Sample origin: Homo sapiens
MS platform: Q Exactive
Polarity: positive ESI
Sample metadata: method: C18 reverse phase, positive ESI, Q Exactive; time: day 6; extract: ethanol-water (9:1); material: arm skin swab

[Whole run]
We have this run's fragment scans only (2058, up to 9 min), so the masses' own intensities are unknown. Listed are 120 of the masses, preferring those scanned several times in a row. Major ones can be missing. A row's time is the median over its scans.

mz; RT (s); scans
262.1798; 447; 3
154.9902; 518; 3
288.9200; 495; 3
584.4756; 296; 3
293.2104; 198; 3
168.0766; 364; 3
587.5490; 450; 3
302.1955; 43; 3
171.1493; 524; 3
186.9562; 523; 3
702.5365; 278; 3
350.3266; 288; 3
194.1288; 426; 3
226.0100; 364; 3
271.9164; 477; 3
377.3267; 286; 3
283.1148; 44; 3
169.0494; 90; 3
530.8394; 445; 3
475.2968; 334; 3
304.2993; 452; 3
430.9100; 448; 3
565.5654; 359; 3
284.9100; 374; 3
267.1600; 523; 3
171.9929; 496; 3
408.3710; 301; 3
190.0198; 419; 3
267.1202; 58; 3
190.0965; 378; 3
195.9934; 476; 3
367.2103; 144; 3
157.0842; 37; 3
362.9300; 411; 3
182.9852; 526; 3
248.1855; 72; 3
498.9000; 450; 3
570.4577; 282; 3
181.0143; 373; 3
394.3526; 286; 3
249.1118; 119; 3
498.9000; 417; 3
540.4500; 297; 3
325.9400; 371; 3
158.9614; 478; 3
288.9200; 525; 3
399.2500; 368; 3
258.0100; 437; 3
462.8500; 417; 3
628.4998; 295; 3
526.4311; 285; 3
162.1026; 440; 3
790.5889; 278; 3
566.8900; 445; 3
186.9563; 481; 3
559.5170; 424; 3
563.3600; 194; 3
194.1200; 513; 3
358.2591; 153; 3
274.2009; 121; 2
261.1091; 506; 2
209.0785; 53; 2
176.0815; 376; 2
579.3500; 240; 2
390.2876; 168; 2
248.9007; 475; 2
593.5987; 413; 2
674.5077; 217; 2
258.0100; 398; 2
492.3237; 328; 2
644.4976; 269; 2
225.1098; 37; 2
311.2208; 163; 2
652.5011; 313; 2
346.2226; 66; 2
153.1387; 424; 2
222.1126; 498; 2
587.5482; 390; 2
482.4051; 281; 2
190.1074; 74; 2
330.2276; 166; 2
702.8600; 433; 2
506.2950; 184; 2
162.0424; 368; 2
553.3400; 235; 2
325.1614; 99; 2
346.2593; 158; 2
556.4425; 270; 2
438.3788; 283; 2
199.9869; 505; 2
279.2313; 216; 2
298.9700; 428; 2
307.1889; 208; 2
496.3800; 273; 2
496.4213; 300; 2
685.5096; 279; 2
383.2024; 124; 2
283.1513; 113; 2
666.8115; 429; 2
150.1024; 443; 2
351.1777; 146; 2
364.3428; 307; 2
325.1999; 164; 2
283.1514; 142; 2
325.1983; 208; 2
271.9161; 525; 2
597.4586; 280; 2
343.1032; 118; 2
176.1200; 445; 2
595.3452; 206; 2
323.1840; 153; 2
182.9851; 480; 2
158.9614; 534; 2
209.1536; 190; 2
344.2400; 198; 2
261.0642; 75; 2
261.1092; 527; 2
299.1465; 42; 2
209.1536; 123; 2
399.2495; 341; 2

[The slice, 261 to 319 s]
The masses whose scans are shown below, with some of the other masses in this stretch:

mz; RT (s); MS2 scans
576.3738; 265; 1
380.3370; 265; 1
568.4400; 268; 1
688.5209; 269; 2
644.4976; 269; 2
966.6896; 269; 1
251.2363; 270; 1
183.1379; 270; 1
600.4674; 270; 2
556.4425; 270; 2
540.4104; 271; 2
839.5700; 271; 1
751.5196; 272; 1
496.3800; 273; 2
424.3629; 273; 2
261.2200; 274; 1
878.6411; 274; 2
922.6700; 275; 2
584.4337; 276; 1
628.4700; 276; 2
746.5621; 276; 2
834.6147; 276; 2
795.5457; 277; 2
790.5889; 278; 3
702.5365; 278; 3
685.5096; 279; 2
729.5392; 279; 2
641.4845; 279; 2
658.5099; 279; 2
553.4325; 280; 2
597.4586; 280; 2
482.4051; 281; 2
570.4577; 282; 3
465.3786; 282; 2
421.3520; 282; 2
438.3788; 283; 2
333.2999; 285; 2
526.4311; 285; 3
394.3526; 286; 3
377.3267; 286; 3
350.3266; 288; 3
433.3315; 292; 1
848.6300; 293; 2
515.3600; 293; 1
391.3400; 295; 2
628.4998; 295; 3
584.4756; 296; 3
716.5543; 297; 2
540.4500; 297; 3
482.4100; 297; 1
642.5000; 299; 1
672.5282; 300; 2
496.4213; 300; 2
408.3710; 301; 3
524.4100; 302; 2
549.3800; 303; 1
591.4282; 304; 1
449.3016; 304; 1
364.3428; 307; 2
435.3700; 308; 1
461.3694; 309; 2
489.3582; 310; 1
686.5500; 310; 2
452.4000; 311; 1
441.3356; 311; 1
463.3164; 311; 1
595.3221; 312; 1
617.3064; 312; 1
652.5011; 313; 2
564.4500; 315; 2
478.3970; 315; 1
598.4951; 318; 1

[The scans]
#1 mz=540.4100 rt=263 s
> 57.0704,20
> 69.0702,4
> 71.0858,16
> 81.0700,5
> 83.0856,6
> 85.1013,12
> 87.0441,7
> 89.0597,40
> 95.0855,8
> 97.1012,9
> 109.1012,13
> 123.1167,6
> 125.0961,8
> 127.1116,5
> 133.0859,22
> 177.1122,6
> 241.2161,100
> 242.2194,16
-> Tentative composition C27H58NO9+. This spectrum alone may not be enough to confirm it. Confidence 0.58.
Assigned peaks:
  57.0704 = C4H9+
  69.0702 = C5H9+
  71.0858 = C5H11+
  81.0700 = C6H9+
  83.0856 = C6H11+
  85.1013 = C6H13+
  87.0441 = C4H7O2+
  89.0597 = C4H9O2+
  95.0855 = C7H11+
  97.1012 = C7H13+
  109.1012 = C8H13+
  123.1167 = C9H15+
  125.0961 = C8H13O+
  127.1116 = C8H15O+
  133.0859 = C6H13O3+
  177.1122 = C8H17O4+
  241.2161 = C15H29O2+
Ranked candidates for C27H54O9 [M+NH4]+:
  CCCCCCCCCCCC(=O)OCCOCCOCCOCCOCCOCCOCCOC, p=21%
  not listed, p=79%

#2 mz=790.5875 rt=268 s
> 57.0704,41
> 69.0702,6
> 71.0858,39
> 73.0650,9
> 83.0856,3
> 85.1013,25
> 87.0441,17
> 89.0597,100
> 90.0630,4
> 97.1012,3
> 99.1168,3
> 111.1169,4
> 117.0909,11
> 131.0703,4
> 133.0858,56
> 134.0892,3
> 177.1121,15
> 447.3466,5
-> Likely formula C39H80O14 ([M+NH4]+, ion C39H84NO14+). Confidence 0.90. Class: Organooxygen compounds.
Assigned peaks:
  57.0704 = C4H9+
  69.0702 = C5H9+
  71.0858 = C5H11+
  73.0650 = C4H9O+
  85.1013 = C6H13+
  87.0441 = C4H7O2+
  89.0597 = C4H9O2+
  111.1169 = C8H15+
  117.0909 = C6H13O2+
  133.0858 = C6H13O3+
  177.1121 = C8H17O4+
Ranked candidates for C39H80O14 [M+NH4]+:
  CCCCCCCCCCCCCOCCOCCOCCOCCOCCOCCOCCOCCOCCOCCOCCOCCOCCO, p=26%
  CC(C)CCCCCCCCCCOCCOCCOCCOCCOCCOCCOCCOCCOCCOCCOCCOCCOCCO, p=5%
  not listed, p=69%

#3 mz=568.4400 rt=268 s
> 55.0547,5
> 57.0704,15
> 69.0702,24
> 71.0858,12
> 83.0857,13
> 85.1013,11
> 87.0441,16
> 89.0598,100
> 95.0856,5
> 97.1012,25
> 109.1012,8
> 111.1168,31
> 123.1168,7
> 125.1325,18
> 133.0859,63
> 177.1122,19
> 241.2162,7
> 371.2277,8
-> Tentative composition C29H62NO9+. Confidence 0.68.
Assigned peaks:
  55.0547 = C4H7+
  57.0704 = C4H9+
  69.0702 = C5H9+
  71.0858 = C5H11+
  83.0857 = C6H11+
  85.1013 = C6H13+
  87.0441 = C4H7O2+
  89.0598 = C4H9O2+
  95.0856 = C7H11+
  97.1012 = C7H13+
  109.1012 = C8H13+
  111.1168 = C8H15+
  123.1168 = C9H15+
  125.1325 = C9H17+
  133.0859 = C6H13O3+
  177.1122 = C8H17O4+
  241.2162 = C15H29O2+
  371.2277 = C16H35O9+

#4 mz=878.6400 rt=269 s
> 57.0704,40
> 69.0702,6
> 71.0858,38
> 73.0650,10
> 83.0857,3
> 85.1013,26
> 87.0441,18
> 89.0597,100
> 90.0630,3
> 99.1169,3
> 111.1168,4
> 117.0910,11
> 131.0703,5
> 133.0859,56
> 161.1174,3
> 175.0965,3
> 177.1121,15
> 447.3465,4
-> Tentatively CCCCCCCCCCCCCOCCOCCOCCOCCOCCOCCOCCOCCOCCOCCOCCOCCOCCOCCOCCO or a related isomer (C43H88O16, [M+NH4]+). Confidence 0.51.
Assigned peaks:
  57.0704 = C4H9+
  69.0702 = C5H9+
  71.0858 = C5H11+
  73.0650 = C4H9O+
  85.1013 = C6H13+
  87.0441 = C4H7O2+
  89.0597 = C4H9O2+
  111.1168 = C8H15+
  117.0910 = C6H13O2+
  131.0703 = C6H11O3+
  133.0859 = C6H13O3+
  177.1121 = C8H17O4+
  447.3465 = C28H47O4+
Ranked candidates for C43H88O16 [M+NH4]+:
  CCCCCCCCCCCCCOCCOCCOCCOCCOCCOCCOCCOCCOCCOCCOCCOCCOCCOCCOCCO, p=28%
  CC(C)CCCCCCCCCCOCCOCCOCCOCCOCCOCCOCCOCCOCCOCCOCCOCCOCCOCCOCCO, p=7%
  not listed, p=65%

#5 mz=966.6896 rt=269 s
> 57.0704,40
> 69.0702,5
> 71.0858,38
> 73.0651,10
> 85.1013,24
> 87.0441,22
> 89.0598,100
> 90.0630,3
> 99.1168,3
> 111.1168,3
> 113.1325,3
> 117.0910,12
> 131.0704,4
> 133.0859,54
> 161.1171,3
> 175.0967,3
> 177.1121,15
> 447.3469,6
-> Tentatively CCCCCCCCCCCCCOCCOCCOCCOCCOCCOCCOCCOCCOCCOCCOCCOCCOCCOCCOCCOCCOCCO or a related isomer (C47H96O18, [M+NH4]+). Confidence 0.51.
Assigned peaks:
  57.0704 = C4H9+
  69.0702 = C5H9+
  71.0858 = C5H11+
  73.0651 = C4H9O+
  85.1013 = C6H13+
  87.0441 = C4H7O2+
  89.0598 = C4H9O2+
  117.0910 = C6H13O2+
  131.0704 = C6H11O3+
  133.0859 = C6H13O3+
  177.1121 = C8H17O4+
  447.3469 = C28H47O4+
Ranked candidates for C47H96O18 [M+NH4]+:
  CCCCCCCCCCCCCOCCOCCOCCOCCOCCOCCOCCOCCOCCOCCOCCOCCOCCOCCOCCOCCOCCO, p=28%
  CC(C)CCCCCCCCCCOCCOCCOCCOCCOCCOCCOCCOCCOCCOCCOCCOCCOCCOCCOCCOCCOCCO, p=15%
  not listed, p=57%

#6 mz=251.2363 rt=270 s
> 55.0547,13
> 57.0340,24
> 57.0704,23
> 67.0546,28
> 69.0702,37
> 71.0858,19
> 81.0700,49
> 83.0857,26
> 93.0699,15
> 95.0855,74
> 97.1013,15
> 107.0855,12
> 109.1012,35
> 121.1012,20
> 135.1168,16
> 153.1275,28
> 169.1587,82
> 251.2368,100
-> The ion is C17H31O+. Confidence 1.00.
Assigned peaks:
  55.0547 = C4H7+
  57.0340 = C3H5O+
  57.0704 = C4H9+
  67.0546 = C5H7+
  69.0702 = C5H9+
  71.0858 = C5H11+
  81.0700 = C6H9+
  83.0857 = C6H11+
  93.0699 = C7H9+
  95.0855 = C7H11+
  97.1013 = C7H13+
  107.0855 = C8H11+
  109.1012 = C8H13+
  135.1168 = C10H15+
  153.1275 = C10H17O+ (loss of C7H14)
  169.1587 = C11H21O+ (loss of C6H10)
  251.2368 = precursor

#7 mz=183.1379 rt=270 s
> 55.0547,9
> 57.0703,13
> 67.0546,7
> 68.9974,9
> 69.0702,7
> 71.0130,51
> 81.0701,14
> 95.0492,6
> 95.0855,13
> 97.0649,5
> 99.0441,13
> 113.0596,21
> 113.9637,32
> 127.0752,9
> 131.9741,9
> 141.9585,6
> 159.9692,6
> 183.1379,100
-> Likely formula C11H18O2 ([M+H]+, ion C11H19O2+). Confidence 0.95.
Assigned peaks:
  55.0547 = C4H7+
  57.0703 = C4H9+
  67.0546 = C5H7+
  68.9974 = C3HO2+
  69.0702 = C5H9+
  71.0130 = C3H3O2+
  81.0701 = C6H9+
  95.0492 = C6H7O+ (loss of C5H12O)
  95.0855 = C7H11+ (loss of C4H8O2)
  97.0649 = C6H9O+ (loss of C5H10O)
  99.0441 = C5H7O2+ (loss of C6H12)
  113.0596 = C6H9O2+ (loss of C5H10)
  127.0752 = C7H11O2+ (loss of C4H8)
  183.1379 = precursor

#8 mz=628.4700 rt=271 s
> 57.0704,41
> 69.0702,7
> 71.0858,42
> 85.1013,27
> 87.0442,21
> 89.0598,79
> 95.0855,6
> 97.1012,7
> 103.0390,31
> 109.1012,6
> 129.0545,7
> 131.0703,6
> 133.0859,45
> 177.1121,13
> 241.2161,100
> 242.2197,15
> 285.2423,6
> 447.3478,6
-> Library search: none. No formula scored well. Fragments with one fitting formula: 109.1012 C8H13+, 103.0390 C4H7O3+, 97.1012 C7H13+, 95.0855 C7H11+, 89.0598 C4H9O2+, 87.0442 C4H7O2+, 85.1013 C6H13+, 71.0858 C5H11+, 69.0702 C5H9+, 57.0704 C4H9+. Commonly read as 89.0598 (polyethylene glycol unit), though other structures fit.

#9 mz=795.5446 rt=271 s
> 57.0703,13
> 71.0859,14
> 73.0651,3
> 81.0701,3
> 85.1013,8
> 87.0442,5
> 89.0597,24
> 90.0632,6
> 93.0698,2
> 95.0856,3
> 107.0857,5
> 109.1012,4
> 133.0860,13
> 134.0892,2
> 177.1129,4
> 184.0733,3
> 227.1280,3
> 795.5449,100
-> Elutes with scan 2, and together they fit one molecule, C39H80O14, as [M+NH4]+ there and [M+Na]+ here. The ion is then C39H80NaO14+.
Assigned peaks:
  57.0703 = C4H9+
  71.0859 = C5H11+
  73.0651 = C4H9O+
  81.0701 = C6H9+
  85.1013 = C6H13+
  87.0442 = C4H7O2+
  89.0597 = C4H9O2+
  93.0698 = C7H9+
  95.0856 = C7H11+
  107.0857 = C8H11+
  109.1012 = C8H13+
  133.0860 = C6H13O3+
  177.1129 = C8H17O4+
  227.1280 = C12H19O4+
  795.5449 = precursor

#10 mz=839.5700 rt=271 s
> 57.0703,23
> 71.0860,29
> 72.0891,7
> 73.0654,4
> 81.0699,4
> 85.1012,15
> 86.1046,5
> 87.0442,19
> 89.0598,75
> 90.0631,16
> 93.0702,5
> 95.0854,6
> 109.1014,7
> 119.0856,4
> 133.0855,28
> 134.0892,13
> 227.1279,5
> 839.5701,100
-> Tentative composition C41H84NaO15+. Another ion of the same compound would help confirm this. Confidence 0.67.
Assigned peaks:
  57.0703 = C4H9+
  71.0860 = C5H11+
  73.0654 = C4H9O+
  81.0699 = C6H9+
  85.1012 = C6H13+
  87.0442 = C4H7O2+
  89.0598 = C4H9O2+
  93.0702 = C7H9+
  95.0854 = C7H11+
  109.1014 = C8H13+
  119.0856 = C9H11+
  133.0855 = C6H13O3+
  227.1279 = C12H19O4+
  839.5701 = precursor

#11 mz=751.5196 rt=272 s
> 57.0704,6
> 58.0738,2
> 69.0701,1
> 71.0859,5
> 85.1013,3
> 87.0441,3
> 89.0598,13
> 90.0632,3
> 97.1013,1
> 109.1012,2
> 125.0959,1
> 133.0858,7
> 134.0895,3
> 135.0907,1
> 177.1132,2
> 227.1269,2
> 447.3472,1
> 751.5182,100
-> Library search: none. No formula scored well. Fragments with one fitting formula: 109.1012 C8H13+, 97.1013 C7H13+, 89.0598 C4H9O2+, 87.0441 C4H7O2+, 85.1013 C6H13+, 71.0859 C5H11+, 69.0701 C5H9+, 57.0704 C4H9+. Commonly read as 89.0598 (polyethylene glycol unit), though other structures fit.

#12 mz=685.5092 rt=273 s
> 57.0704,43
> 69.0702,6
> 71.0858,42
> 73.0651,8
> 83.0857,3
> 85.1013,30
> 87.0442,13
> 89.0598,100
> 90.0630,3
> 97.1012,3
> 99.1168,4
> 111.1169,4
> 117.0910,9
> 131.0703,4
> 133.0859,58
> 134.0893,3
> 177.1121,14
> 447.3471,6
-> Likely formula C35H72O12 ([M+H]+, ion C35H73O12+). Confidence 0.99.
Assigned peaks:
  57.0704 = C4H9+
  69.0702 = C5H9+
  71.0858 = C5H11+
  73.0651 = C4H9O+
  85.1013 = C6H13+
  87.0442 = C4H7O2+
  89.0598 = C4H9O2+
  117.0910 = C6H13O2+
  133.0859 = C6H13O3+
  177.1121 = C8H17O4+

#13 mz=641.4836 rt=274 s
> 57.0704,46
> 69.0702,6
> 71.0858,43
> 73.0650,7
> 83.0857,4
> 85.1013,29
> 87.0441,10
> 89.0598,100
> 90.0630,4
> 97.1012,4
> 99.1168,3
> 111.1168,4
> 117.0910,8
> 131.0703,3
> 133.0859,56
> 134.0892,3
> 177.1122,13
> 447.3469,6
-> Likely formula C33H68O11 ([M+H]+, ion C33H69O11+). Confidence 0.99.
Assigned peaks:
  57.0704 = C4H9+
  69.0702 = C5H9+
  71.0858 = C5H11+
  73.0650 = C4H9O+
  85.1013 = C6H13+
  87.0441 = C4H7O2+
  89.0598 = C4H9O2+
  111.1168 = C8H15+
  117.0910 = C6H13O2+
  133.0859 = C6H13O3+
  177.1122 = C8H17O4+

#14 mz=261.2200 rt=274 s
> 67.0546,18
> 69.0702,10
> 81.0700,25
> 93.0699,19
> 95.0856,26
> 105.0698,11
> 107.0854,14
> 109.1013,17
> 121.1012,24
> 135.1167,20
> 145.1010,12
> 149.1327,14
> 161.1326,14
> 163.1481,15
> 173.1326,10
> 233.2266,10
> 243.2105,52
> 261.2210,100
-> The ion is C18H29O+. Confidence 1.00. Class: Fatty Acyls.
Assigned peaks:
  67.0546 = C5H7+
  69.0702 = C5H9+
  81.0700 = C6H9+
  93.0699 = C7H9+
  95.0856 = C7H11+
  105.0698 = C8H9+
  107.0854 = C8H11+
  109.1013 = C8H13+
  135.1167 = C10H15+
  145.1010 = C11H13+
  149.1327 = C11H17+
  161.1326 = C12H17+
  163.1481 = C12H19+ (loss of C6H10O)
  173.1326 = C13H17+ (loss of C5H12O)
  233.2266 = C17H29+ (loss of CO)
  243.2105 = C18H27+ (loss of H2O)
  261.2210 = precursor

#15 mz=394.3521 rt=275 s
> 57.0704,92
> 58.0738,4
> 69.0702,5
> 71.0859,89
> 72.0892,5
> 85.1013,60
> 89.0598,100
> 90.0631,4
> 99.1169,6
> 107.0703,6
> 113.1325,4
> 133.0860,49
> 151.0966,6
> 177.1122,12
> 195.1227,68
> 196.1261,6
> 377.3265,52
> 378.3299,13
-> Likely formula C21H44O5 ([M+NH4]+, ion C21H48NO5+). Confidence 0.99.
Assigned peaks:
  57.0704 = C4H9+
  69.0702 = C5H9+
  71.0859 = C5H11+
  85.1013 = C6H13+
  99.1169 = C7H15+
  107.0703 = C4H11O3+
  113.1325 = C8H17+
  151.0966 = C6H15O4+
  195.1227 = C8H19O5+
  377.3265 = C21H45O5+ (loss of NH3)

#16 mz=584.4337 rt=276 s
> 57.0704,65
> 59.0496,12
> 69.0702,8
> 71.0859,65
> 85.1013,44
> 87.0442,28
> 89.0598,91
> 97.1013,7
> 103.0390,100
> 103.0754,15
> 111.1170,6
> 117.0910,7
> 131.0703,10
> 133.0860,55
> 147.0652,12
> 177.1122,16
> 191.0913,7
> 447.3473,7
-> Likely formula C29H58O10 ([M+NH4]+, ion C29H62NO10+). Confidence 1.00.
Assigned peaks:
  57.0704 = C4H9+
  59.0496 = C3H7O+
  69.0702 = C5H9+
  71.0859 = C5H11+
  85.1013 = C6H13+
  87.0442 = C4H7O2+
  89.0598 = C4H9O2+
  97.1013 = C7H13+
  103.0390 = C4H7O3+
  103.0754 = C5H11O2+
  111.1170 = C8H15+
  117.0910 = C6H13O2+
  131.0703 = C6H11O3+
  133.0860 = C6H13O3+
  147.0652 = C6H11O4+
  177.1122 = C8H17O4+
  191.0913 = C8H15O5+
Ranked candidates for C29H58O10 [M+NH4]+:
  CCCCCCCCCCCCCOCCOCCOCCOCCOCCOCCOCCOCC(=O)O, p=50%
  not listed, p=50%

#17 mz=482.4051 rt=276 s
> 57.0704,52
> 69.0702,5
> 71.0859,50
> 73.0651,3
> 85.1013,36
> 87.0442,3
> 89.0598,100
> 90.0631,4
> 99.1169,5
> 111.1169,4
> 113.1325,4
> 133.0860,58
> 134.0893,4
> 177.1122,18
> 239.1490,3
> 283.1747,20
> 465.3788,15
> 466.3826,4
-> Likely formula C25H52O7 ([M+NH4]+, ion C25H56NO7+). Confidence 1.00.
Assigned peaks:
  57.0704 = C4H9+
  69.0702 = C5H9+
  71.0859 = C5H11+
  85.1013 = C6H13+
  99.1169 = C7H15+
  111.1169 = C8H15+
  283.1747 = C12H27O7+
  465.3788 = C25H53O7+ (loss of NH3)

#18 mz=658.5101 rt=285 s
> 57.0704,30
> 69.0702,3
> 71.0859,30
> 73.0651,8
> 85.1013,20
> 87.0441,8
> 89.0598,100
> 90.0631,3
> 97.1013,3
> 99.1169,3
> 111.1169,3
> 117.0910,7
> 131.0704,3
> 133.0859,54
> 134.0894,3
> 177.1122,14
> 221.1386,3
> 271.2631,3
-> Appears at about the same time as scan 13, and together they fit one molecule, C33H68O11, as [M+H]+ there and [M+NH4]+ here. Tentatively C13-Alcohol-10-ethoxylate, CCCCCCCCCCCCCOCCOCCOCCOCCOCCOCCOCCOCCOCCOCCO or a related isomer (C33H68O11, [M+NH4]+). Confidence 0.53.
Assigned peaks:
  57.0704 = C4H9+
  71.0859 = C5H11+
  73.0651 = C4H9O+
  85.1013 = C6H13+
  87.0441 = C4H7O2+
  89.0598 = C4H9O2+
  117.0910 = C6H13O2+
  133.0859 = C6H13O3+
  177.1122 = C8H17O4+
Ranked candidates for C33H68O11 [M+NH4]+:
  C13-Alcohol-10-ethoxylate, CCCCCCCCCCCCCOCCOCCOCCOCCOCCOCCOCCOCCOCCOCCO, p=38%
  CC(C)CCCCCCCCCCOCCOCCOCCOCCOCCOCCOCCOCCOCCOCCO, p=4%
  not listed, p=58%

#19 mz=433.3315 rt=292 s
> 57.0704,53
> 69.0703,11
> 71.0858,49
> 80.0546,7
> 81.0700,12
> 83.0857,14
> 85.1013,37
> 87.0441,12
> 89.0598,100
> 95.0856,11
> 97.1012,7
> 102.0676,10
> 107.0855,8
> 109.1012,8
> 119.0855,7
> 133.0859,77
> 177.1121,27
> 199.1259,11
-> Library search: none. No formula scored well. Fragments with one fitting formula: 119.0855 C9H11+, 109.1012 C8H13+, 107.0855 C8H11+, 97.1012 C7H13+, 95.0856 C7H11+, 89.0598 C4H9O2+, 87.0441 C4H7O2+, 85.1013 C6H13+, 83.0857 C6H11+, 81.0700 C6H9+, 71.0858 C5H11+, 69.0703 C5H9+, 57.0704 C4H9+. Commonly read as 89.0598 (polyethylene glycol unit), though other structures fit.

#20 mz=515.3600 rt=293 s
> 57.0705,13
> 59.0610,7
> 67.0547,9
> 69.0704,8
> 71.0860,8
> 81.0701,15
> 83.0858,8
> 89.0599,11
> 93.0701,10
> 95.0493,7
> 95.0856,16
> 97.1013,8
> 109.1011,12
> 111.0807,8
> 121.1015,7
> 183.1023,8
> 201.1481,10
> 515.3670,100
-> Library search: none. Candidate ion formulas, none certain: C28H51O8+ 0.09. Fragments with one fitting formula: 111.0807 C7H11O+, 109.1011 C8H13+, 97.1013 C7H13+, 95.0856 C7H11+, 93.0701 C7H9+, 89.0599 C4H9O2+, 83.0858 C6H11+, 81.0701 C6H9+, 71.0860 C5H11+, 69.0704 C5H9+, 67.0547 C5H7+, 59.0610 C2H7N2+, 57.0705 C4H9+. Commonly read as 89.0599 (polyethylene glycol unit), though other structures fit.

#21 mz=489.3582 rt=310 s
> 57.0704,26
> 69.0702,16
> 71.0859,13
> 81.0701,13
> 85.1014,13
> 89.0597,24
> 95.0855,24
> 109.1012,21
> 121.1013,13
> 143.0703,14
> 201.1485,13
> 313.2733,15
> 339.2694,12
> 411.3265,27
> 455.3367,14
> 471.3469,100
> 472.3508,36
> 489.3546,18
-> Tentative composition C30H49O5+. Confidence 0.59.
Assigned peaks:
  57.0704 = C4H9+
  69.0702 = C5H9+
  71.0859 = C5H11+
  81.0701 = C6H9+
  85.1014 = C6H13+
  95.0855 = C7H11+
  109.1012 = C8H13+
  143.0703 = C7H11O3+
  201.1485 = C11H21O3+
  313.2733 = C19H37O3+
  339.2694 = C24H35O+
  411.3265 = C28H43O2+ (loss of C2H6O3)
  471.3469 = C30H47O4+ (loss of H2O)
  489.3546 = precursor

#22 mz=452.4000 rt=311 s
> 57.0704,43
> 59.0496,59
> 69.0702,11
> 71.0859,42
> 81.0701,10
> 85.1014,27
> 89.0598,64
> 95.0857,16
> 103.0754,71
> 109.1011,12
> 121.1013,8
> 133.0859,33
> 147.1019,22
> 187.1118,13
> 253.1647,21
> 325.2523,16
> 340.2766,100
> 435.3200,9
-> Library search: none. No formula scored well. Fragments with one fitting formula: 147.1019 C7H15O3+, 109.1011 C8H13+, 95.0857 C7H11+, 89.0598 C4H9O2+, 85.1014 C6H13+, 81.0701 C6H9+, 71.0859 C5H11+, 69.0702 C5H9+, 59.0496 C3H7O+, 57.0704 C4H9+. Commonly read as 89.0598 (polyethylene glycol unit), though other structures fit.

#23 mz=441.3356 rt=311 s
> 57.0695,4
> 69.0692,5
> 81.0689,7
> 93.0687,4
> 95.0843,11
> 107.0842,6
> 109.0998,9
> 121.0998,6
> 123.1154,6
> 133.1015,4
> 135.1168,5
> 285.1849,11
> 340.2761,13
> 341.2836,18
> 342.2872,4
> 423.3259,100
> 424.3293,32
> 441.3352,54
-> Likely formula C29H44O3 ([M+H]+, ion C29H45O3+). Confidence 0.86.
Assigned peaks:
  57.0695 = C4H9+
  69.0692 = C5H9+
  81.0689 = C6H9+
  133.1015 = C10H13+
  135.1168 = C10H15+
  285.1849 = C19H25O2+
  340.2761 = C24H36O+•
  341.2836 = C24H37O+
  423.3259 = C29H43O2+ (loss of H2O)
  441.3352 = precursor

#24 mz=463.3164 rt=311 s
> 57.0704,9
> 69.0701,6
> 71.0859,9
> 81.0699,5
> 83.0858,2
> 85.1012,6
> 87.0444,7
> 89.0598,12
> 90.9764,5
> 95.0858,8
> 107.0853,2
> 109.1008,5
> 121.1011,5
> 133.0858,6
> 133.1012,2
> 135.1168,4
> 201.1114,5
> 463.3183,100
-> Comes out with scan 23, and the two masses fit one molecule, C29H44O3, as [M+H]+ there and [M+Na]+ here. So this ion is probably C29H44NaO3+.
Assigned peaks:
  57.0704 = C4H9+
  69.0701 = C5H9+
  71.0859 = C5H11+
  81.0699 = C6H9+
  83.0858 = C6H11+
  85.1012 = C6H13+
  87.0444 = C4H7O2+
  95.0858 = C7H11+
  107.0853 = C8H11+
  109.1008 = C8H13+
  133.1012 = C10H13+
  135.1168 = C10H15+
  463.3183 = precursor

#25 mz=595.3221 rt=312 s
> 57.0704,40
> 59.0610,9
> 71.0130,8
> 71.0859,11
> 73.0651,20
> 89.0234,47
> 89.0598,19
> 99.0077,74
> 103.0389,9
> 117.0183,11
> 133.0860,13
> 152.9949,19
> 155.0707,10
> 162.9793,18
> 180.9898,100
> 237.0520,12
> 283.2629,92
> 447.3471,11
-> Tentative composition C28H52O11P+. Confidence 0.65.
Assigned peaks:
  57.0704 = C4H9+
  71.0130 = C3H3O2+
  71.0859 = C5H11+
  73.0651 = C4H9O+
  89.0234 = C3H5O3+
  89.0598 = C4H9O2+
  99.0077 = C4H3O3+
  103.0389 = C4H7O3+
  117.0183 = C4H5O4+
  133.0860 = C6H13O3+
  152.9949 = C3H6O5P+
  155.0707 = C8H11O3+
  162.9793 = C4H4O5P+
  180.9898 = C4H6O6P+
  237.0520 = C8H14O6P+
  283.2629 = C18H35O2+

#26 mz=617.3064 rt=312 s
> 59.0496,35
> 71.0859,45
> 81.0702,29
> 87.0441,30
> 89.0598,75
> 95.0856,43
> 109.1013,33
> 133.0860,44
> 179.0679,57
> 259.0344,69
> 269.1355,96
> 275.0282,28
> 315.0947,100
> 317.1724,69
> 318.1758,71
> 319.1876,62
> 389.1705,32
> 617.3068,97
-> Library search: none. No formula scored well. Fragments with one fitting formula: 109.1013 C8H13+, 95.0856 C7H11+, 89.0598 C4H9O2+, 87.0441 C4H7O2+, 81.0702 C6H9+, 71.0859 C5H11+, 59.0496 C3H7O+. Commonly read as 89.0598 (polyethylene glycol unit), though other structures fit.

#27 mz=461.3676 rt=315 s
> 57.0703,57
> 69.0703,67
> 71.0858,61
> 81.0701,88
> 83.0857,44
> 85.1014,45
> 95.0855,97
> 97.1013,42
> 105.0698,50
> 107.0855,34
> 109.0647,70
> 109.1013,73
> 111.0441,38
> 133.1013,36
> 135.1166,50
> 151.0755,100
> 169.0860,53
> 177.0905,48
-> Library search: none. Candidate ion formulas, none certain: C26H53O4S+ 0.14. Fragments with one fitting formula: 135.1166 C10H15+, 133.1013 C10H13+, 109.1013 C8H13+, 107.0855 C8H11+, 105.0698 C8H9+, 97.1013 C7H13+, 95.0855 C7H11+, 85.1014 C6H13+, 83.0857 C6H11+, 81.0701 C6H9+, 71.0858 C5H11+, 69.0703 C5H9+, 57.0703 C4H9+.

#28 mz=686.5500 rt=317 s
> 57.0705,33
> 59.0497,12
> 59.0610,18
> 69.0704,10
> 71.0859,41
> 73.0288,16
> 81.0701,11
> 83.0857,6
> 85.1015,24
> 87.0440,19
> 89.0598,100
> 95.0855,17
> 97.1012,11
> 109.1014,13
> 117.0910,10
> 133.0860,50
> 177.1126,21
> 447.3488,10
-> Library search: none. No formula scored well. Fragments with one fitting formula: 109.1014 C8H13+, 97.1012 C7H13+, 95.0855 C7H11+, 89.0598 C4H9O2+, 87.0440 C4H7O2+, 85.1015 C6H13+, 83.0857 C6H11+, 81.0701 C6H9+, 73.0288 C3H5O2+, 71.0859 C5H11+, 69.0704 C5H9+, 59.0610 C2H7N2+, 59.0497 C3H7O+, 57.0705 C4H9+. Commonly read as 89.0598 (polyethylene glycol unit), though other structures fit.

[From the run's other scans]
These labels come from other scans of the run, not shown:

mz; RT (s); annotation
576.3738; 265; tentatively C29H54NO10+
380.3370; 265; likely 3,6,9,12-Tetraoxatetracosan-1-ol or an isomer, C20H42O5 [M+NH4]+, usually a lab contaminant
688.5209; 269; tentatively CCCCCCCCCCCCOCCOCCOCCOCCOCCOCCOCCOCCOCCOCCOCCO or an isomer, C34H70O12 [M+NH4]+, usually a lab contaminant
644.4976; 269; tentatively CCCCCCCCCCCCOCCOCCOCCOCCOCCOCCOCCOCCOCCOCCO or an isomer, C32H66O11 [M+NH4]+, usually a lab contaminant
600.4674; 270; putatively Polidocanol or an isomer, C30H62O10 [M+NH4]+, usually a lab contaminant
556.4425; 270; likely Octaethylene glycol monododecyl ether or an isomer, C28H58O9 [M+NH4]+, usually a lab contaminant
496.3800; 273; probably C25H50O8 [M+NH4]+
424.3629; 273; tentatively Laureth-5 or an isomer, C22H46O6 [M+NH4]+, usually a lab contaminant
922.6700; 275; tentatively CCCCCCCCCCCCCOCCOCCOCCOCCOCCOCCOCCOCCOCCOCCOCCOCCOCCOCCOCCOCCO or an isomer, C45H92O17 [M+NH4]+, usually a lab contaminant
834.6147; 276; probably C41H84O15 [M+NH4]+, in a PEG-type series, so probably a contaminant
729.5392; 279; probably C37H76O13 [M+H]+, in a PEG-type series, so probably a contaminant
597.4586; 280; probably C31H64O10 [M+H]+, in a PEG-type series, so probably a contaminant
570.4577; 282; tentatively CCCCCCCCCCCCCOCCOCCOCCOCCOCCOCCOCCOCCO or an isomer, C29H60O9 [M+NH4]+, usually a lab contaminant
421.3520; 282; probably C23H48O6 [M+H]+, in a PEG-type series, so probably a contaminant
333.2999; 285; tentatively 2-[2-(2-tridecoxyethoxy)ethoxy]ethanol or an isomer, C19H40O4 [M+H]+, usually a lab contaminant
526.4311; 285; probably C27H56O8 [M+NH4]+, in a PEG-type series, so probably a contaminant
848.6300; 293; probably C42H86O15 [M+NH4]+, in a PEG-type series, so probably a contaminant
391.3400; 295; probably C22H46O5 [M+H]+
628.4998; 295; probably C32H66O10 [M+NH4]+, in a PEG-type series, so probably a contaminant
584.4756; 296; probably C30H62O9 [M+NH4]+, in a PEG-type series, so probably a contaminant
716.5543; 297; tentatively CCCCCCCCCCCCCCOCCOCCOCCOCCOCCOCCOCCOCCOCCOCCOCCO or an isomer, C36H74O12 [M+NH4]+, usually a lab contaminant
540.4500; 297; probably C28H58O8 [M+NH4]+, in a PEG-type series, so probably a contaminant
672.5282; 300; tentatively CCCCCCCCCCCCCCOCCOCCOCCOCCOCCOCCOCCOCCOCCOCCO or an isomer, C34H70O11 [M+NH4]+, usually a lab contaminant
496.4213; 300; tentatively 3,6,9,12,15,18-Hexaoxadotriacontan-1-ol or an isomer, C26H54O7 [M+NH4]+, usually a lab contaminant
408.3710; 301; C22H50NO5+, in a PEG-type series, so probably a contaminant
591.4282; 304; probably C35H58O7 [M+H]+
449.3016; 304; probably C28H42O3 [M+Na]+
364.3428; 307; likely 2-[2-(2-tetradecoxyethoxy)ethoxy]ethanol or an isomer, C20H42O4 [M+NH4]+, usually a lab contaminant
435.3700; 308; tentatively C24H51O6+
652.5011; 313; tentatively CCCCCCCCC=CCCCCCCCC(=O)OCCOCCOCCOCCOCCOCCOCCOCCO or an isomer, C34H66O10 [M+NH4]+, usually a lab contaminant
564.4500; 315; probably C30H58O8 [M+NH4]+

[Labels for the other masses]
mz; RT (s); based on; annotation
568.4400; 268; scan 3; tentatively C29H62NO9+
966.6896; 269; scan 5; tentatively CCCCCCCCCCCCCOCCOCCOCCOCCOCCOCCOCCOCCOCCOCCOCCOCCOCCOCCOCCOCCOCCO or an isomer, C47H96O18 [M+NH4]+, usually a lab contaminant
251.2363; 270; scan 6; C17H31O+
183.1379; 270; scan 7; probably C11H18O2 [M+H]+
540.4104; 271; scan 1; tentatively C27H58NO9+
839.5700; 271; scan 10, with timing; probably [M+Na]+ of the molecule that gives 834.6147 (C41H84O15), in a PEG-type series, so probably a contaminant
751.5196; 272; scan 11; unassigned
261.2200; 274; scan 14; C18H29O+
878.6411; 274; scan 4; tentatively CCCCCCCCCCCCCOCCOCCOCCOCCOCCOCCOCCOCCOCCOCCOCCOCCOCCOCCOCCO or an isomer, C43H88O16 [M+NH4]+, usually a lab contaminant
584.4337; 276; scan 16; probably C29H58O10 [M+NH4]+
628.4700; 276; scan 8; unassigned
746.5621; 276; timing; probably [M+NH4]+ of the molecule that gives 729.5392 (C37H76O13), in a PEG-type series, so probably a contaminant
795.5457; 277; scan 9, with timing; probably [M+Na]+ of the molecule that gives 790.5889 (C39H80O14), in a PEG-type series, so probably a contaminant
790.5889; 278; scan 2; probably C39H80O14 [M+NH4]+, in a PEG-type series, so probably a contaminant
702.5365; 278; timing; probably [M+NH4]+ of the molecule that gives 685.5096 (C35H72O12), in a PEG-type series, so probably a contaminant
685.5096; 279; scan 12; probably C35H72O12 [M+H]+, in a PEG-type series, so probably a contaminant
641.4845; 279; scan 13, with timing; probably [M+H]+ of the molecule that gives 658.5099 (tentatively C13-Alcohol-10-ethoxylate or an isomer), usually a lab contaminant
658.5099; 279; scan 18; tentatively C13-Alcohol-10-ethoxylate or an isomer, C33H68O11 [M+NH4]+, usually a lab contaminant
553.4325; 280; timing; probably [M+H]+ of the molecule that gives 570.4577 (tentatively CCCCCCCCCCCCCOCCOCCOCCOCCOCCOCCOCCOCCO or an isomer), usually a lab contaminant
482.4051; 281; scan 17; probably C25H52O7 [M+NH4]+, in a PEG-type series, so probably a contaminant
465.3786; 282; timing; probably [M+H]+ of the molecule that gives 482.4051 (C25H52O7), in a PEG-type series, so probably a contaminant
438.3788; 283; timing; probably [M+NH4]+ of the molecule that gives 421.3520 (C23H48O6), in a PEG-type series, so probably a contaminant
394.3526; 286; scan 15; probably C21H44O5 [M+NH4]+, in a PEG-type series, so probably a contaminant
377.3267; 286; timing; probably [M+H]+ of the molecule that gives 394.3526 (C21H44O5), in a PEG-type series, so probably a contaminant
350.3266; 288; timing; probably [M+NH4]+ of the molecule that gives 333.2999 (tentatively 2-[2-(2-tridecoxyethoxy)ethoxy]ethanol or an isomer), usually a lab contaminant
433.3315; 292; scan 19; unassigned
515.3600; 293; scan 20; unassigned
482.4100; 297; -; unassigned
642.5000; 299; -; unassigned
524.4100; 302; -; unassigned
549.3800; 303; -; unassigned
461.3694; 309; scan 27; unassigned
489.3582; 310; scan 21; tentatively C30H49O5+
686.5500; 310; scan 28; unassigned
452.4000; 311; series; likely a PEG-type polymer or detergent, in a series 44.026 Da apart in neutral mass
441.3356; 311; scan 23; probably C29H44O3 [M+H]+
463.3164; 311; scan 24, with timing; probably [M+Na]+ of the molecule that gives 441.3356 (C29H44O3)
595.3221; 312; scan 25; tentatively C28H52O11P+
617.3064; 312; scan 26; unassigned
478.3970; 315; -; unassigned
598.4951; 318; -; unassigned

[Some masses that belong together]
- At 276 s, 2 masses probably come from one molecule, C41H84O15, in a PEG-type series, so probably a contaminant: 834.6147 [M+NH4]+ and 839.5700 [M+Na]+.
- At 278 s, 2 masses probably come from one molecule, C39H80O14, in a PEG-type series, so probably a contaminant: 790.5889 [M+NH4]+ and 795.5457 [M+Na]+.
- At 279 s, 2 masses probably come from one molecule, C35H72O12, in a PEG-type series, so probably a contaminant: 685.5096 [M+H]+ and 702.5365 [M+NH4]+.
- At 279 s, 2 masses probably come from one molecule, C37H76O13, in a PEG-type series, so probably a contaminant: 729.5392 [M+H]+ and 746.5621 [M+NH4]+.
- At 279 s, 2 masses probably come from one molecule, tentatively C13-Alcohol-10-ethoxylate or an isomer (C33H68O11), usually a lab contaminant: 658.5099 [M+NH4]+ and 641.4845 [M+H]+.
- At 281 s, 2 masses probably come from one molecule, C25H52O7, in a PEG-type series, so probably a contaminant: 482.4051 [M+NH4]+ and 465.3786 [M+H]+.
- At 282 s, 2 masses probably come from one molecule, tentatively CCCCCCCCCCCCCOCCOCCOCCOCCOCCOCCOCCOCCO or an isomer (C29H60O9), usually a lab contaminant: 570.4577 [M+NH4]+ and 553.4325 [M+H]+.
- At 282 s, 2 masses probably come from one molecule, C23H48O6, in a PEG-type series, so probably a contaminant: 421.3520 [M+H]+ and 438.3788 [M+NH4]+.
- At 285 s, 2 masses probably come from one molecule, tentatively 2-[2-(2-tridecoxyethoxy)ethoxy]ethanol or an isomer (C19H40O4), usually a lab contaminant: 333.2999 [M+H]+ and 350.3266 [M+NH4]+.
- At 286 s, 2 masses probably come from one molecule, C21H44O5, in a PEG-type series, so probably a contaminant: 394.3526 [M+NH4]+ and 377.3267 [M+H]+.
- At 311 s, 2 masses probably come from one molecule, C29H44O3: 441.3356 [M+H]+ and 463.3164 [M+Na]+.